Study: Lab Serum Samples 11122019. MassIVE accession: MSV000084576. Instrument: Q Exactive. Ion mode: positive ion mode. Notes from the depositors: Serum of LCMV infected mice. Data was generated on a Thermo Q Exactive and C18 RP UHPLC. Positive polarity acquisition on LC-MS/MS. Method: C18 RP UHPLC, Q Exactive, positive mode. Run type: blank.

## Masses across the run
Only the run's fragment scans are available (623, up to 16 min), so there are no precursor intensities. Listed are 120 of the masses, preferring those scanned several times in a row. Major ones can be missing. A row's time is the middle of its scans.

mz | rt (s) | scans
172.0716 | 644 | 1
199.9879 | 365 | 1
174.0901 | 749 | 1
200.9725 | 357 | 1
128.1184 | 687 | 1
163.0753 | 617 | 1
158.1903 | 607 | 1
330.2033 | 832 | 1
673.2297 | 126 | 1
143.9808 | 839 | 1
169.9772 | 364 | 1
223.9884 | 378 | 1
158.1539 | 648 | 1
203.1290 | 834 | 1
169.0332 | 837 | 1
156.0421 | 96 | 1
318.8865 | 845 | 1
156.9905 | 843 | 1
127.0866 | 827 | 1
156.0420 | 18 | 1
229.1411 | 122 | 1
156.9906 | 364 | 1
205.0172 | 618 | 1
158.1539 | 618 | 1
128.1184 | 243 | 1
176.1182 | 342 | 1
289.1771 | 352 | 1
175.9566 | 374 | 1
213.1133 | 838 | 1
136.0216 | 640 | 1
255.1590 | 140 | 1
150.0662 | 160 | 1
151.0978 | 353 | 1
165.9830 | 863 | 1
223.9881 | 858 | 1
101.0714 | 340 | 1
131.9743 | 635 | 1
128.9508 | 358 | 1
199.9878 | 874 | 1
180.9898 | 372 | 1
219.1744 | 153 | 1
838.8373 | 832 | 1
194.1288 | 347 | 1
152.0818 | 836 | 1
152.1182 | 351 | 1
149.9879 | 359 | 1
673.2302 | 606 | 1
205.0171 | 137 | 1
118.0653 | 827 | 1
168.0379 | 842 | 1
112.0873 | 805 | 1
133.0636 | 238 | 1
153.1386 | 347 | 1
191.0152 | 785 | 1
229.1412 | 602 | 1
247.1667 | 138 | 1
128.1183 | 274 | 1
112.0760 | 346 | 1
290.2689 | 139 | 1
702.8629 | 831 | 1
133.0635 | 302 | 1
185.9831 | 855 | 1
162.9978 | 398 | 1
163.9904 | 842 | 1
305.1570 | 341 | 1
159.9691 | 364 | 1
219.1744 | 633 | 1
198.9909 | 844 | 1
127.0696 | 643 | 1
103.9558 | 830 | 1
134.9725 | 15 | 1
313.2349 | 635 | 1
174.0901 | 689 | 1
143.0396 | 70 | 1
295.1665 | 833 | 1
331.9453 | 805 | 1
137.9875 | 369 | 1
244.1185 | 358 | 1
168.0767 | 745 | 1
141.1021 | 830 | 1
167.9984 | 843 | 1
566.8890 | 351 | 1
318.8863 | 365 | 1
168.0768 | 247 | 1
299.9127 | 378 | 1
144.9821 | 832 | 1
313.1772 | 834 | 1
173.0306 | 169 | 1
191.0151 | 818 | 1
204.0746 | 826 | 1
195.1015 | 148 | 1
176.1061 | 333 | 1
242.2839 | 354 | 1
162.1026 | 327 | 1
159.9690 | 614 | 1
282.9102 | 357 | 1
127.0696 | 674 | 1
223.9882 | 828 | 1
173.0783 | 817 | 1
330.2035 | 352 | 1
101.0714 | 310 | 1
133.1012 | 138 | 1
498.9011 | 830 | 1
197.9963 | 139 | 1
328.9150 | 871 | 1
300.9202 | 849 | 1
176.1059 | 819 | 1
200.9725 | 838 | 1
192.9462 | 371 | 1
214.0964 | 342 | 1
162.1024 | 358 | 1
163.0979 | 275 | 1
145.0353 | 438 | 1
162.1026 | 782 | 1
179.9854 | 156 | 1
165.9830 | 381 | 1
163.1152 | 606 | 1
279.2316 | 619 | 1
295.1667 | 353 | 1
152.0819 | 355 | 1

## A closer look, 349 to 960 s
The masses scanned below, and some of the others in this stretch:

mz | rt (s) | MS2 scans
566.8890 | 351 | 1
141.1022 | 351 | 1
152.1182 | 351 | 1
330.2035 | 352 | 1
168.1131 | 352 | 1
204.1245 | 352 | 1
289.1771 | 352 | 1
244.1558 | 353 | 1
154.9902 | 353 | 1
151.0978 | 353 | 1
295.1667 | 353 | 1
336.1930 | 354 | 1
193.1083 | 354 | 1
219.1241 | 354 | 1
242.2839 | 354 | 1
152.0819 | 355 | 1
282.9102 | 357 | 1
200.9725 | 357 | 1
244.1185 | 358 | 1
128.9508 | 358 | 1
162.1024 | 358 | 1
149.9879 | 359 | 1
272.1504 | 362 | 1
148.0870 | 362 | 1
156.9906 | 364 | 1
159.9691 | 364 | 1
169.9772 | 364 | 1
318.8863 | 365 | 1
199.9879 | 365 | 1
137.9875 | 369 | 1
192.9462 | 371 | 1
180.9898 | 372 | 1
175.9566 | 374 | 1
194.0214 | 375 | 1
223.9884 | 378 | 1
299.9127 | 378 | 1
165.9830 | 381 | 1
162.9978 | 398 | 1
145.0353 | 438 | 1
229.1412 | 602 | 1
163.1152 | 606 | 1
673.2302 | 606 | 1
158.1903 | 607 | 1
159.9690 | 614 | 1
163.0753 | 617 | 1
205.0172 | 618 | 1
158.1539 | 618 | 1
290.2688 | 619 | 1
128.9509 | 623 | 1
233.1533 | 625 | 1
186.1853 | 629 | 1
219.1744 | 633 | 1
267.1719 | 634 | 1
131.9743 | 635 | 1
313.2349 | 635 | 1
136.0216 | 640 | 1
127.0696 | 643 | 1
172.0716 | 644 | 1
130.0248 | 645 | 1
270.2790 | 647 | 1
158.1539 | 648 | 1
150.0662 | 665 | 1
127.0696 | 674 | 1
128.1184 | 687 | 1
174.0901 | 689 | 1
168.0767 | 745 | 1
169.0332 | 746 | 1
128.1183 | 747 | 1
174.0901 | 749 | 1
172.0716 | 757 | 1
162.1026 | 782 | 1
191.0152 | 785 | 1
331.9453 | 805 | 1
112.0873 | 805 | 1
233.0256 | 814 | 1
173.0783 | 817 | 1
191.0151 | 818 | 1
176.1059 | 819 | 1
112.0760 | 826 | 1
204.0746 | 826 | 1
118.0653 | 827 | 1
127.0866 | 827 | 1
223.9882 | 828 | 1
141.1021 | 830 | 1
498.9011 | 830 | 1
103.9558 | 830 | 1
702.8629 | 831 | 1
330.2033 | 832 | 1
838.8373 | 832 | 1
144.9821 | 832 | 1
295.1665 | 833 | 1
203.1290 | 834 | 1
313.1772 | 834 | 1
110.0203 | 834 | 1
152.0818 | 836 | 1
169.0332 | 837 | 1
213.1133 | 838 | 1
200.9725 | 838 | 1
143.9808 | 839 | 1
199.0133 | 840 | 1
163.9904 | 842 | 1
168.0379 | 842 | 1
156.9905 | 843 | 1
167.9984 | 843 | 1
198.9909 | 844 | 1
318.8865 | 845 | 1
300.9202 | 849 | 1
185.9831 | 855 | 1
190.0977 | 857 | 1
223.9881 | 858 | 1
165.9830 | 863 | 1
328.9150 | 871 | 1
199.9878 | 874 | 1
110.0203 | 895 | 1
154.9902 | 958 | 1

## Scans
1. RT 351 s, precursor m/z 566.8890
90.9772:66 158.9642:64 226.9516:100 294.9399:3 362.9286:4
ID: Reads as salt cluster ion.

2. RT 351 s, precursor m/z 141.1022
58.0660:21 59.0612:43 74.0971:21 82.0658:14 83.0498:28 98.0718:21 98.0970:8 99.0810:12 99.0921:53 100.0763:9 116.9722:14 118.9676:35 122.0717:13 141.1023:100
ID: C7H13N2O+; most likely C7H12N2O as [M+H]+. No structure assigned.
Assigned peaks:
  m/z 141.1023 precursor
  m/z 100.0763 C5H10NO+ loss of C2H3N
  m/z 99.0921 C5H11N2+ loss of C2H2O
  m/z 99.0810 C6H11O+ loss of CH2N2
  m/z 98.0970 C6H12N+ loss of HNCO
  m/z 83.0498 C5H7O+ loss of C2H6N2
  m/z 82.0658 C5H8N+ loss of C2H5NO
  m/z 74.0971 C4H12N+ loss of C3HNO
  m/z 59.0612 C2H7N2+ loss of C5H6O
  m/z 58.0660 C3H8N+ loss of C4H5NO

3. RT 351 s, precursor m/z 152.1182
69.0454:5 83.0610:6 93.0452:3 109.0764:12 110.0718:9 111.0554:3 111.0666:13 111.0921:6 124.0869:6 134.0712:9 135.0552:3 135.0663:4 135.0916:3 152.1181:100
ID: Best ion formula, uncertain: C8H14N3+.
Assigned peaks:
  m/z 152.1181 precursor
  m/z 135.0916 C8H11N2+ loss of NH3
  m/z 124.0869 C6H10N3+ loss of C2H4
  m/z 111.0921 C6H11N2+ loss of C2H3N
  m/z 110.0718 C5H8N3+ loss of C3H6
  m/z 109.0764 C6H9N2+ loss of C2H5N
  m/z 93.0452 C5H5N2+ loss of C3H9N
  m/z 83.0610 C4H7N2+ loss of C4H7N
  m/z 69.0454 C3H5N2+ loss of C5H9N

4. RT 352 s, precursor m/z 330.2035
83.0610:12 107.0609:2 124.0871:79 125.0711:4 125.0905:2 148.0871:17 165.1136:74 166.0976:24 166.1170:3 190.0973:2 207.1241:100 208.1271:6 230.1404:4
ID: Small ions: 166.0976 C8H12N3O+, 124.0871 C6H10N3+, 83.0610 C4H7N2+. Candidate ion formulas, none certain: C16H24N7O+ 0.12.

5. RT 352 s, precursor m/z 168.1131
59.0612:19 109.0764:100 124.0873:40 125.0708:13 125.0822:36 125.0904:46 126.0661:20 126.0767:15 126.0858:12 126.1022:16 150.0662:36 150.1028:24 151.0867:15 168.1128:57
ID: C8H14N3O+; most likely C8H13N3O as [M+H]+. No structure assigned.
Assigned peaks:
  m/z 168.1128 precursor
  m/z 151.0867 C8H11N2O+ loss of NH3
  m/z 150.1028 C8H12N3+ loss of H2O
  m/z 126.1022 C6H12N3+ loss of C2H2O
  m/z 126.0661 C5H8N3O+ loss of C3H6
  m/z 125.0708 C6H9N2O+ loss of C2H5N
  m/z 124.0873 C6H10N3+ loss of C2H4O
  m/z 109.0764 C6H9N2+ loss of C2H5NO
  m/z 59.0612 C2H7N2+

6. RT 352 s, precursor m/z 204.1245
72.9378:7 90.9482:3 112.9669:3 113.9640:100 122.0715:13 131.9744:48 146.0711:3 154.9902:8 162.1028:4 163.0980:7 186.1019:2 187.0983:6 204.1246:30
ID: Best ion formula, uncertain: C10H14N5+. The call may need more than this one scan. Much of the strong signal is not assigned to this ion.

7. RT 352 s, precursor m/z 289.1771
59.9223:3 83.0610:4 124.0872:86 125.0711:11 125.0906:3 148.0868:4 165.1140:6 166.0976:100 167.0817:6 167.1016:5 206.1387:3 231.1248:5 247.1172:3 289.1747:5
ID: Candidate ion formulas, none certain: C14H21N6O+ 0.56. Top candidate: [M+H]+ of C14H20N6O. If C14H21N6O+: assigned product ions: 231.1248 C12H15N4O+, 166.0976 C8H12N3O+, 165.1140 C8H13N4+, 148.0868 C8H10N3+, 125.0711 C6H9N2O+, 124.0872 C6H10N3+, 83.0610 C4H7N2+.

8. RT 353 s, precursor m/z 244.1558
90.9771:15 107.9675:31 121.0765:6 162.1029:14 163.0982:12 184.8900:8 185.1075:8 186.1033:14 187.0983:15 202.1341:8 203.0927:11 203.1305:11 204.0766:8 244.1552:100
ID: Small ions: 163.0982 C8H11N4+, 162.1029 C9H12N3+, 121.0765 C7H9N2+.

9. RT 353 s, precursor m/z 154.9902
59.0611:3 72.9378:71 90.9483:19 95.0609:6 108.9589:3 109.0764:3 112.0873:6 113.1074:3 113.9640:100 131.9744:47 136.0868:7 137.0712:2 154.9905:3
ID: Reads as inorganic or metal-containing ion.

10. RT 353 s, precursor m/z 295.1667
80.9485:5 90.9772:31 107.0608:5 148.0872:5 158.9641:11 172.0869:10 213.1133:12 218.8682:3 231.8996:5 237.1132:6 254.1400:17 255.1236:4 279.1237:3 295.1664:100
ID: Ion formula C16H19N6+; adduct and structure open.

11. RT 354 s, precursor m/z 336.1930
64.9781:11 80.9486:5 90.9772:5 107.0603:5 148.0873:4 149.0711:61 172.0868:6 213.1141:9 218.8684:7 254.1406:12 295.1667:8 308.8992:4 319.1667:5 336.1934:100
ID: Best ion formula, uncertain: C17H26N3O4+.
Assigned peaks:
  m/z 336.1934 precursor
  m/z 319.1667 C17H23N2O4+ loss of NH3
  m/z 295.1667 C15H23N2O4+ loss of C2H3N
  m/z 172.0868 C10H10N3+
  m/z 149.0711 C8H9N2O+
  m/z 148.0873 C8H10N3+
  m/z 107.0603 C6H7N2+

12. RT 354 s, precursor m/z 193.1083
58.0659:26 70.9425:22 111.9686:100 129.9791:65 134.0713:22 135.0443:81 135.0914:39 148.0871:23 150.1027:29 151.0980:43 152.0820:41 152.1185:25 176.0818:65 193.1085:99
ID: Ion formula C9H13N4O+; adduct and structure open. Another ion of the same compound would help confirm this.
Assigned peaks:
  m/z 193.1085 precursor
  m/z 176.0818 C9H10N3O+ loss of NH3
  m/z 152.0820 C7H10N3O+ loss of C2H3N
  m/z 151.0980 C7H11N4+ loss of C2H2O
  m/z 150.1027 C8H12N3+ loss of HNCO
  m/z 148.0871 C8H10N3+ loss of CH3NO
  m/z 135.0914 C8H11N2+ loss of CH2N2O
  m/z 134.0713 C7H8N3+ loss of C2H5NO
  m/z 58.0659 C3H8N+

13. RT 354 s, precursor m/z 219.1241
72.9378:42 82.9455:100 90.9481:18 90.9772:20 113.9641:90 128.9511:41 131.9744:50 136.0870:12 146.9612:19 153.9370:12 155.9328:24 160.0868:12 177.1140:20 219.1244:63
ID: Best ion formula, uncertain: C11H15N4O+. The call may need more than this one scan. Much of the strong signal is not assigned to this ion.

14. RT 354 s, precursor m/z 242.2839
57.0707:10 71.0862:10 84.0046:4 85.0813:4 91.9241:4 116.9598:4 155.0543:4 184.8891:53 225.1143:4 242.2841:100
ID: Ion formula C16H36N+; adduct and structure open. This scan alone may not settle the call.

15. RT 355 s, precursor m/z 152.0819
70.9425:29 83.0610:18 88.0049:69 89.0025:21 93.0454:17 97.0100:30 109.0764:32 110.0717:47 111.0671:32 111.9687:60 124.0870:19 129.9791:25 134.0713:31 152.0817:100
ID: Best ion formula, uncertain: C7H10N3O+.

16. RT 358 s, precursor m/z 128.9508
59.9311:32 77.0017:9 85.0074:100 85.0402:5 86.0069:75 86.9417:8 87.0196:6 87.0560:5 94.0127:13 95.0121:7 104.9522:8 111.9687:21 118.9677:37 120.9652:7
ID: Reads as inorganic or metal-containing ion. This scan alone may not settle the call.

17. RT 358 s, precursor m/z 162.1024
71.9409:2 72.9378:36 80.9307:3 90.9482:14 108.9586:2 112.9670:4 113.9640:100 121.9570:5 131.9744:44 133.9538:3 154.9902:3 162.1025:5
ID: Ion formula C9H12N3+; adduct and structure open. This scan alone may not settle the call. Much of the strong signal is not assigned to this ion.

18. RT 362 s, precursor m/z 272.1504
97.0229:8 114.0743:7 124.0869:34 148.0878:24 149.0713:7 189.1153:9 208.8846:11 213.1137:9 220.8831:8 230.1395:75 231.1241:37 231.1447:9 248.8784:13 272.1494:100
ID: Neutral losses: C2H2O to 230.1395. Small ions: 148.0878 C8H10N3+, 124.0869 C6H10N3+.

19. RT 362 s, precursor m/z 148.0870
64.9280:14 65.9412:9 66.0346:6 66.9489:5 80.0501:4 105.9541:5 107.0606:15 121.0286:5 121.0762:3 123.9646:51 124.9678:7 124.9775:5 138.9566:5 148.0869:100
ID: Best ion formula, uncertain: C8H10N3+.

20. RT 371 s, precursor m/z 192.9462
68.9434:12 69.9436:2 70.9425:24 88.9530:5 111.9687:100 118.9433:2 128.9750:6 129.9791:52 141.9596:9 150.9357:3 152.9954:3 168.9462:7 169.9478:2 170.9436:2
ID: Reads as inorganic or metal-containing ion.

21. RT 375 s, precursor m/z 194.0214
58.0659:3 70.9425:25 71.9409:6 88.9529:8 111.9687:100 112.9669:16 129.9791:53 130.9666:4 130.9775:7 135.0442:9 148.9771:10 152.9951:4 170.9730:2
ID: Reads as inorganic or metal-containing ion.

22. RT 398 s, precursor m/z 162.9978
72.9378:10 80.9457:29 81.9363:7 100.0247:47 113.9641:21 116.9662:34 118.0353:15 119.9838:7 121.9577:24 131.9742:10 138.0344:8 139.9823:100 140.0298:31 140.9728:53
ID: Reads as inorganic or metal-containing ion.

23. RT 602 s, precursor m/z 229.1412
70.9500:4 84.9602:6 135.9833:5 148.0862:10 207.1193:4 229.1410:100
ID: Best ion formula, uncertain: C10H22NaO4+.

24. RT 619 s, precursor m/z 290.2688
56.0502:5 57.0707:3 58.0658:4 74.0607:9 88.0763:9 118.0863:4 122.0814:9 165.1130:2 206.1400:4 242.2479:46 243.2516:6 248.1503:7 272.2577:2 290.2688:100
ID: Ion formula C16H36NO3+; adduct and structure open.
Assigned peaks:
  m/z 290.2688 precursor
  m/z 242.2479 C15H32NO+ loss of CH4O2
  m/z 122.0814 C4H12NO3+
  m/z 118.0863 C5H12NO2+
  m/z 88.0763 C4H10NO+
  m/z 74.0607 C3H8NO+
  m/z 58.0658 C3H8N+
  m/z 57.0707 C4H9+
  m/z 56.0502 C3H6N+

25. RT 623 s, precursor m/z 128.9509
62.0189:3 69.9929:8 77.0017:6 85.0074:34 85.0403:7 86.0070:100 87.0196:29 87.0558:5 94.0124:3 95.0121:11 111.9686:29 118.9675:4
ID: No annotation.

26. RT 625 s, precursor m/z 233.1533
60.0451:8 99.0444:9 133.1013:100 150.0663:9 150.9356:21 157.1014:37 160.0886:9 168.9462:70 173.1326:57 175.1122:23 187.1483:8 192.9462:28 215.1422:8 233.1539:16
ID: Ion formula C15H21O2+; adduct and structure open.
Assigned peaks:
  m/z 233.1539 precursor
  m/z 187.1483 C14H19+ loss of CH2O2
  m/z 175.1122 C12H15O+ loss of C3H6O
  m/z 173.1326 C13H17+ loss of C2H4O2
  m/z 157.1014 C12H13+ loss of C3H8O2
  m/z 133.1013 C10H13+
  m/z 99.0444 C5H7O2+
Ranked candidates for C15H20O2 [M+H]+:
  1-(2,4,6-trimethylphenyl)hexane-2,5-dione, CC(=O)CCC(=O)Cc1c(C)cc(C)cc1C, p=0.29
  none of these, p=0.71

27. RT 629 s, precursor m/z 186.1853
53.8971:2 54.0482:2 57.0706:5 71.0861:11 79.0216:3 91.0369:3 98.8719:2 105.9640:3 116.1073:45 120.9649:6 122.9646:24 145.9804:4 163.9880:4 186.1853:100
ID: C11H24NO+; most likely C11H23NO as [M+H]+. No structure assigned.
Assigned peaks:
  m/z 186.1853 precursor
  m/z 116.1073 C6H14NO+ loss of C5H10
  m/z 71.0861 C5H11+
  m/z 57.0706 C4H9+
Ranked candidates for C11H23NO [M+H]+:
  CCC(C)CNC(=O)C(C)C(C)C (in silico), p=0.15
  3-methyl-N-(2-methylbutyl)pentanamide, CCC(C)CNC(=O)CC(C)CC, p=0.06
  2,3-dimethyl-N-(3-methylbutyl)butanamide, CC(C)CCNC(=O)C(C)C(C)C, p=0.03
  N-[(2S)-2-methylbutyl]hexanamide, CCCCCC(=O)NCC(C)CC, p=0.03
  none of these, p=0.73

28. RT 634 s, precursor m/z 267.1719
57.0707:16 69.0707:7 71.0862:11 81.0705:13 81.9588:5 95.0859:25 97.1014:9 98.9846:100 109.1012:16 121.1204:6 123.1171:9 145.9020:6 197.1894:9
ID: C12H28O4P+; most likely C12H27O4P as [M+H]+. No structure assigned.
Assigned peaks:
  m/z 123.1171 C9H15+
  m/z 109.1012 C8H13+
  m/z 98.9846 H4O4P+
  m/z 97.1014 C7H13+
  m/z 95.0859 C7H11+
  m/z 81.0705 C6H9+
  m/z 71.0862 C5H11+
  m/z 69.0707 C5H9+
  m/z 57.0707 C4H9+
Ranked candidates for C12H27O4P [M+H]+:
  Dodecyl dihydrogen phosphate, CCCCCCCCCCCCOP(=O)(O)O, p=0.22
  none of these, p=0.78

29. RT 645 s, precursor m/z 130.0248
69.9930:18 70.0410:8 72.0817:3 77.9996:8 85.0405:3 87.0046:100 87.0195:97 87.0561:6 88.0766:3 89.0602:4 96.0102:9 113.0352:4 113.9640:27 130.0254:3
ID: C3H4N3O3+; most likely C3H3N3O3 as [M+H]+. No structure assigned.

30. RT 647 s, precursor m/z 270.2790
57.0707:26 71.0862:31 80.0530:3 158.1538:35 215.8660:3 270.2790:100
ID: C17H36NO+; most likely C17H35NO as [M+H]+. No structure assigned.
Assigned peaks:
  m/z 270.2790 precursor
  m/z 158.1538 C9H20NO+
  m/z 71.0862 C5H11+
  m/z 57.0707 C4H9+
Ranked candidates for C17H35NO [M+H]+:
  N,N-bis(2-ethylhexyl)formamide, CCCCC(CC)CN(C=O)CC(CC)CCCC, p=0.18
  N,N-dioctylformamide, CCCCCCCCN(C=O)CCCCCCCC, p=0.06
  N-octylnonanamide, CCCCCCCCNC(=O)CCCCCCCC, p=0.04
  none of these, p=0.72

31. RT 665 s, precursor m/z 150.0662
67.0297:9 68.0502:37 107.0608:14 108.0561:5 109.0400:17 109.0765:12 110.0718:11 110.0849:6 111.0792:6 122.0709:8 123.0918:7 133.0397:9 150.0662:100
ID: Ion formula C7H8N3O+; adduct and structure open.
Assigned peaks:
  m/z 150.0662 precursor
  m/z 133.0397 C7H5N2O+ loss of NH3
  m/z 122.0709 C6H8N3+ loss of CO
  m/z 109.0400 C5H5N2O+ loss of C2H3N
  m/z 108.0561 C5H6N3+ loss of C2H2O
  m/z 107.0608 C6H7N2+ loss of HNCO
  m/z 68.0502 C4H6N+ loss of C3H2N2O
  m/z 67.0297 C3H3N2+ loss of C4H5NO

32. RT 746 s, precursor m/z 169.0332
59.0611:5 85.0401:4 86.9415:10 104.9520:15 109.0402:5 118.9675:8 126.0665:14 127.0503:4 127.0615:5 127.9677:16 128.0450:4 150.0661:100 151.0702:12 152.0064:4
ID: Best ion formula, uncertain: C3H6N4NaO3+. The call may need more than this one scan. Much of the strong signal is not assigned to this ion.

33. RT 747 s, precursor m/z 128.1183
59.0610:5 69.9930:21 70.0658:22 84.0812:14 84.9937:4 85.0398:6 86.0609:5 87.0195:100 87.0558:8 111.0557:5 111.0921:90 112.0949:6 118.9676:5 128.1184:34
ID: Best ion formula, uncertain: C6H14N3+. This scan alone may not settle the call.
Assigned peaks:
  m/z 128.1184 precursor
  m/z 111.0921 C6H11N2+ loss of NH3
  m/z 84.0812 C5H10N+ loss of CH4N2
  m/z 70.0658 C4H8N+ loss of C2H6N2
  m/z 59.0610 C2H7N2+ loss of C4H7N
Ranked candidates for C6H13N3 [M+H]+:
  3-(3-aminopropylamino)propanenitrile, N#CCCNCCCN, p=0.06
  piperidine-1-carboximidamide, N=C(N)N1CCCCC1, p=0.03
  (2-methyl-1,4,5,6-tetrahydropyrimidin-6-yl)methanamine, CC1=NCCC(CN)N1, p=0.03
  none of these, p=0.88

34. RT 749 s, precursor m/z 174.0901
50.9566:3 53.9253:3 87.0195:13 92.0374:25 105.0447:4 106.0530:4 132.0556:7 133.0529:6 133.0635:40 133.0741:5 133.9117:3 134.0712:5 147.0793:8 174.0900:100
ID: Neutral losses: HCN to 147.0793. Small ions: 134.0712 C7H8N3+, 132.0556 C7H6N3+, 105.0447 C6H5N2+.

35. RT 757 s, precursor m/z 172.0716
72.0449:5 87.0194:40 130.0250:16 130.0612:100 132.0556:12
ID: C6H10N3O3+; most likely C6H9N3O3 as [M+H]+. No structure assigned.
Assigned peaks:
  m/z 130.0612 C4H8N3O2+ loss of C2H2O
  m/z 130.0250 C3H4N3O3+ loss of C3H6
  m/z 87.0194 C2H3N2O2+ loss of C4H7NO
  m/z 72.0449 C3H6NO+

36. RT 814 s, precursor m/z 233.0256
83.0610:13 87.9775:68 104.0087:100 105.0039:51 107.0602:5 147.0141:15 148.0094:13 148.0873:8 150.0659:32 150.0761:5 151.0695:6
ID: No annotation.

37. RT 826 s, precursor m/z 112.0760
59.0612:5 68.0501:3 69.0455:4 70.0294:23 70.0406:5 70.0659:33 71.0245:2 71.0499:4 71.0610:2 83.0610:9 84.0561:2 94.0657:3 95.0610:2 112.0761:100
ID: C6H10NO+; most likely C6H9NO as [M+H]+. No structure assigned.
Assigned peaks:
  m/z 112.0761 precursor
  m/z 94.0657 C6H8N+ loss of H2O
  m/z 71.0499 C4H7O+ loss of C2H3N
  m/z 70.0659 C4H8N+ loss of C2H2O
  m/z 70.0294 C3H4NO+ loss of C3H6
  m/z 68.0501 C4H6N+ loss of C2H4O
Ranked candidates for C6H9NO [M+H]+:
  N-Vinyl-2-pyrrolidone, C=CN1CCCC1=O, p=0.06
  2-methyl-3,5-dihydro-2H-pyridin-4-one, CC1CC(=O)CC=N1, p=0.05
  Cc1nc(C)c(C)o1, p=0.04
  4-[(E)-prop-1-enyl]azetidin-2-one, CC=CC1CC(=O)N1, p=0.03
  none of these, p=0.82

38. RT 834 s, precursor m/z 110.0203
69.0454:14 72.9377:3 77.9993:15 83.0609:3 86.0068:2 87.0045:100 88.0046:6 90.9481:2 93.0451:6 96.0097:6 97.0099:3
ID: Unassigned.

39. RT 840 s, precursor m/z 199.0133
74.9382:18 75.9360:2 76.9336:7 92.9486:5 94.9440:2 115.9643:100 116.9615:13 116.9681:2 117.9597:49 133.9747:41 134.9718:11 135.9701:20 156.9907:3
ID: Reads as inorganic or metal-containing ion.

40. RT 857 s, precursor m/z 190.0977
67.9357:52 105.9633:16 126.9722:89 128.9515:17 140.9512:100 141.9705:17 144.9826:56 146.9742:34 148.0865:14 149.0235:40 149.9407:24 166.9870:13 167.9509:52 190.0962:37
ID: Best ion formula, uncertain: C10H12N3O+. The call may need more than this one scan. Much of the strong signal is not assigned to this ion.

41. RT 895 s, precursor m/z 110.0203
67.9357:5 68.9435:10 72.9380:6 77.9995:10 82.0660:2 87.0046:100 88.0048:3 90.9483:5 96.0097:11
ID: Reads as inorganic or metal-containing ion.

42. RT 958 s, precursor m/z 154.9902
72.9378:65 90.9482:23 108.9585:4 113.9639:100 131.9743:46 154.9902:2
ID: Reads as inorganic or metal-containing ion.

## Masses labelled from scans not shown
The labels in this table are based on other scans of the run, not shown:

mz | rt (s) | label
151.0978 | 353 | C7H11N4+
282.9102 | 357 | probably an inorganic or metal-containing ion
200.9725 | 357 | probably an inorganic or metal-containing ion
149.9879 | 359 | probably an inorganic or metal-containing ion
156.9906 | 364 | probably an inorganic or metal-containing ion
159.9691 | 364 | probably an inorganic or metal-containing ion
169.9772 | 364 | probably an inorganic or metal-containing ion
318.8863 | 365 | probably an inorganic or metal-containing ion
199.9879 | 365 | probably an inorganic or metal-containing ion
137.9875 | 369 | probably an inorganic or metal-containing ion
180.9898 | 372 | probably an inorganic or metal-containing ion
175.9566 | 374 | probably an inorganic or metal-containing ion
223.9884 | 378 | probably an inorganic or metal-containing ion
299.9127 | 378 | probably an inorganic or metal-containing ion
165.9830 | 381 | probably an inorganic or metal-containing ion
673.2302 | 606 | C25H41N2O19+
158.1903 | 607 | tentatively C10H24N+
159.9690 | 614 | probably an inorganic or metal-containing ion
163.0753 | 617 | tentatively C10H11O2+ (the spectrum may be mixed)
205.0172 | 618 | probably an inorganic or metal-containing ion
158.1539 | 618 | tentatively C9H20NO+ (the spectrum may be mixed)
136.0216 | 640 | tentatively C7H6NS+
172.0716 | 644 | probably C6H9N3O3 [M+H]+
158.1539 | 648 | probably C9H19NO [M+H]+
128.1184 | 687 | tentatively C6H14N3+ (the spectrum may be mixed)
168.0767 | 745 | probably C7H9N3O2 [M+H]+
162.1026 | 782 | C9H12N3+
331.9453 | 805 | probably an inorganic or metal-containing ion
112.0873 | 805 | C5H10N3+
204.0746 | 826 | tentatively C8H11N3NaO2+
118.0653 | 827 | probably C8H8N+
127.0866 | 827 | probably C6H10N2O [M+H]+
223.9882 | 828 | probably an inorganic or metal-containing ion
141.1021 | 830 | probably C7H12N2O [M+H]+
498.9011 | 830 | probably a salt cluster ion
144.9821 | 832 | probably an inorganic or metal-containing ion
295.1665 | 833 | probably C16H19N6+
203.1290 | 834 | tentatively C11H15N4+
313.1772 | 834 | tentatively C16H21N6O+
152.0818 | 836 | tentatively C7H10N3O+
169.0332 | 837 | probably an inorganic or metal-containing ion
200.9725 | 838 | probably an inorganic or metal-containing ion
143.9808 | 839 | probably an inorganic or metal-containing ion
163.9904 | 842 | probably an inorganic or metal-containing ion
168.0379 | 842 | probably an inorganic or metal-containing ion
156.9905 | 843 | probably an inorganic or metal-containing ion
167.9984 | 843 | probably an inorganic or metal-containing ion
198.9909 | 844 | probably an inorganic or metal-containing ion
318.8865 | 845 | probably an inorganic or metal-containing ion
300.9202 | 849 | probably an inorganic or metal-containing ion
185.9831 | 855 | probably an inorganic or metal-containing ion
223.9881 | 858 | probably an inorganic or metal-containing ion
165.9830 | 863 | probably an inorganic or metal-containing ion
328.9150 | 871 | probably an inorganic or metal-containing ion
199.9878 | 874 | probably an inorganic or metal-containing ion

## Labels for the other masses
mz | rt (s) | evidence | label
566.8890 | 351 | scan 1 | probably a salt cluster ion
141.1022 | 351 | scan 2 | probably C7H12N2O [M+H]+
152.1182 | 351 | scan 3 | tentatively C8H14N3+
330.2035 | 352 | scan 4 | unknown
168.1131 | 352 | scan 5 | probably C8H13N3O [M+H]+
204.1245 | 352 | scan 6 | tentatively C10H14N5+ (the spectrum may be mixed)
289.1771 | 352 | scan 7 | unknown
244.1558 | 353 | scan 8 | unknown
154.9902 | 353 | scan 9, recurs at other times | probably an inorganic or metal-containing ion (perhaps background, or a peak's tail)
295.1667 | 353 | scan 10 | probably C16H19N6+
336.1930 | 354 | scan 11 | tentatively C17H26N3O4+
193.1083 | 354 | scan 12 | probably C9H13N4O+
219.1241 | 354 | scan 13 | tentatively C11H15N4O+ (the spectrum may be mixed)
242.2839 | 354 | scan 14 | probably C16H36N+
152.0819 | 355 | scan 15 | tentatively C7H10N3O+
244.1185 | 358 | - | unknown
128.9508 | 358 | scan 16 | probably an inorganic or metal-containing ion
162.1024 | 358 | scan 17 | probably C9H12N3+ (the spectrum may be mixed)
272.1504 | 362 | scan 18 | unknown
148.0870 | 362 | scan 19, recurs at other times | tentatively C8H10N3+ (perhaps background, or a peak's tail)
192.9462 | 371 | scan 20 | probably an inorganic or metal-containing ion
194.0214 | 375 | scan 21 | probably an inorganic or metal-containing ion
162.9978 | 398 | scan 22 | probably an inorganic or metal-containing ion
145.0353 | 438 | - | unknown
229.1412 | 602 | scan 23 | tentatively C10H22NaO4+
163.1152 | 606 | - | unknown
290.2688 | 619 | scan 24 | C16H36NO3+
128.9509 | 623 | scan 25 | unknown
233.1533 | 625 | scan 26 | C15H21O2+
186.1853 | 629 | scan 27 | probably C11H23NO [M+H]+
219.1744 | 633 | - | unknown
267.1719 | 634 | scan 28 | probably C12H27O4P [M+H]+
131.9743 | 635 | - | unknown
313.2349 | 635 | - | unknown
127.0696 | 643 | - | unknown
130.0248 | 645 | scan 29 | probably C3H3N3O3 [M+H]+
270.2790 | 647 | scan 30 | probably C17H35NO [M+H]+
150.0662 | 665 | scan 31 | C7H8N3O+
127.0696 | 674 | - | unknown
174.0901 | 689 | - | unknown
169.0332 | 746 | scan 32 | tentatively C3H6N4NaO3+ (the spectrum may be mixed)
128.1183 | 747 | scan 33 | tentatively C6H14N3+
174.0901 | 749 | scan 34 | unknown
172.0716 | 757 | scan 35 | probably C6H9N3O3 [M+H]+
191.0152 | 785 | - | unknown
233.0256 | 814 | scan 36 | unknown
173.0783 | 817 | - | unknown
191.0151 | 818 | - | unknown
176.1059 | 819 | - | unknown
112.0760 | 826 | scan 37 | probably C6H9NO [M+H]+
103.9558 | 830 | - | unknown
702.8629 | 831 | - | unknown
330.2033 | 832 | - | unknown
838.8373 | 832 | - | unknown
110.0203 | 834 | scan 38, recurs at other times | unknown (perhaps background, or a peak's tail)
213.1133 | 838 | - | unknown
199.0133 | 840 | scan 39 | probably an inorganic or metal-containing ion
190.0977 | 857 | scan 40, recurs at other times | tentatively C10H12N3O+ (the spectrum may be mixed) (perhaps background, or a peak's tail)
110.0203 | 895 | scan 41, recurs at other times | probably an inorganic or metal-containing ion (perhaps background, or a peak's tail)
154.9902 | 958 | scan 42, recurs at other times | probably an inorganic or metal-containing ion (perhaps background, or a peak's tail)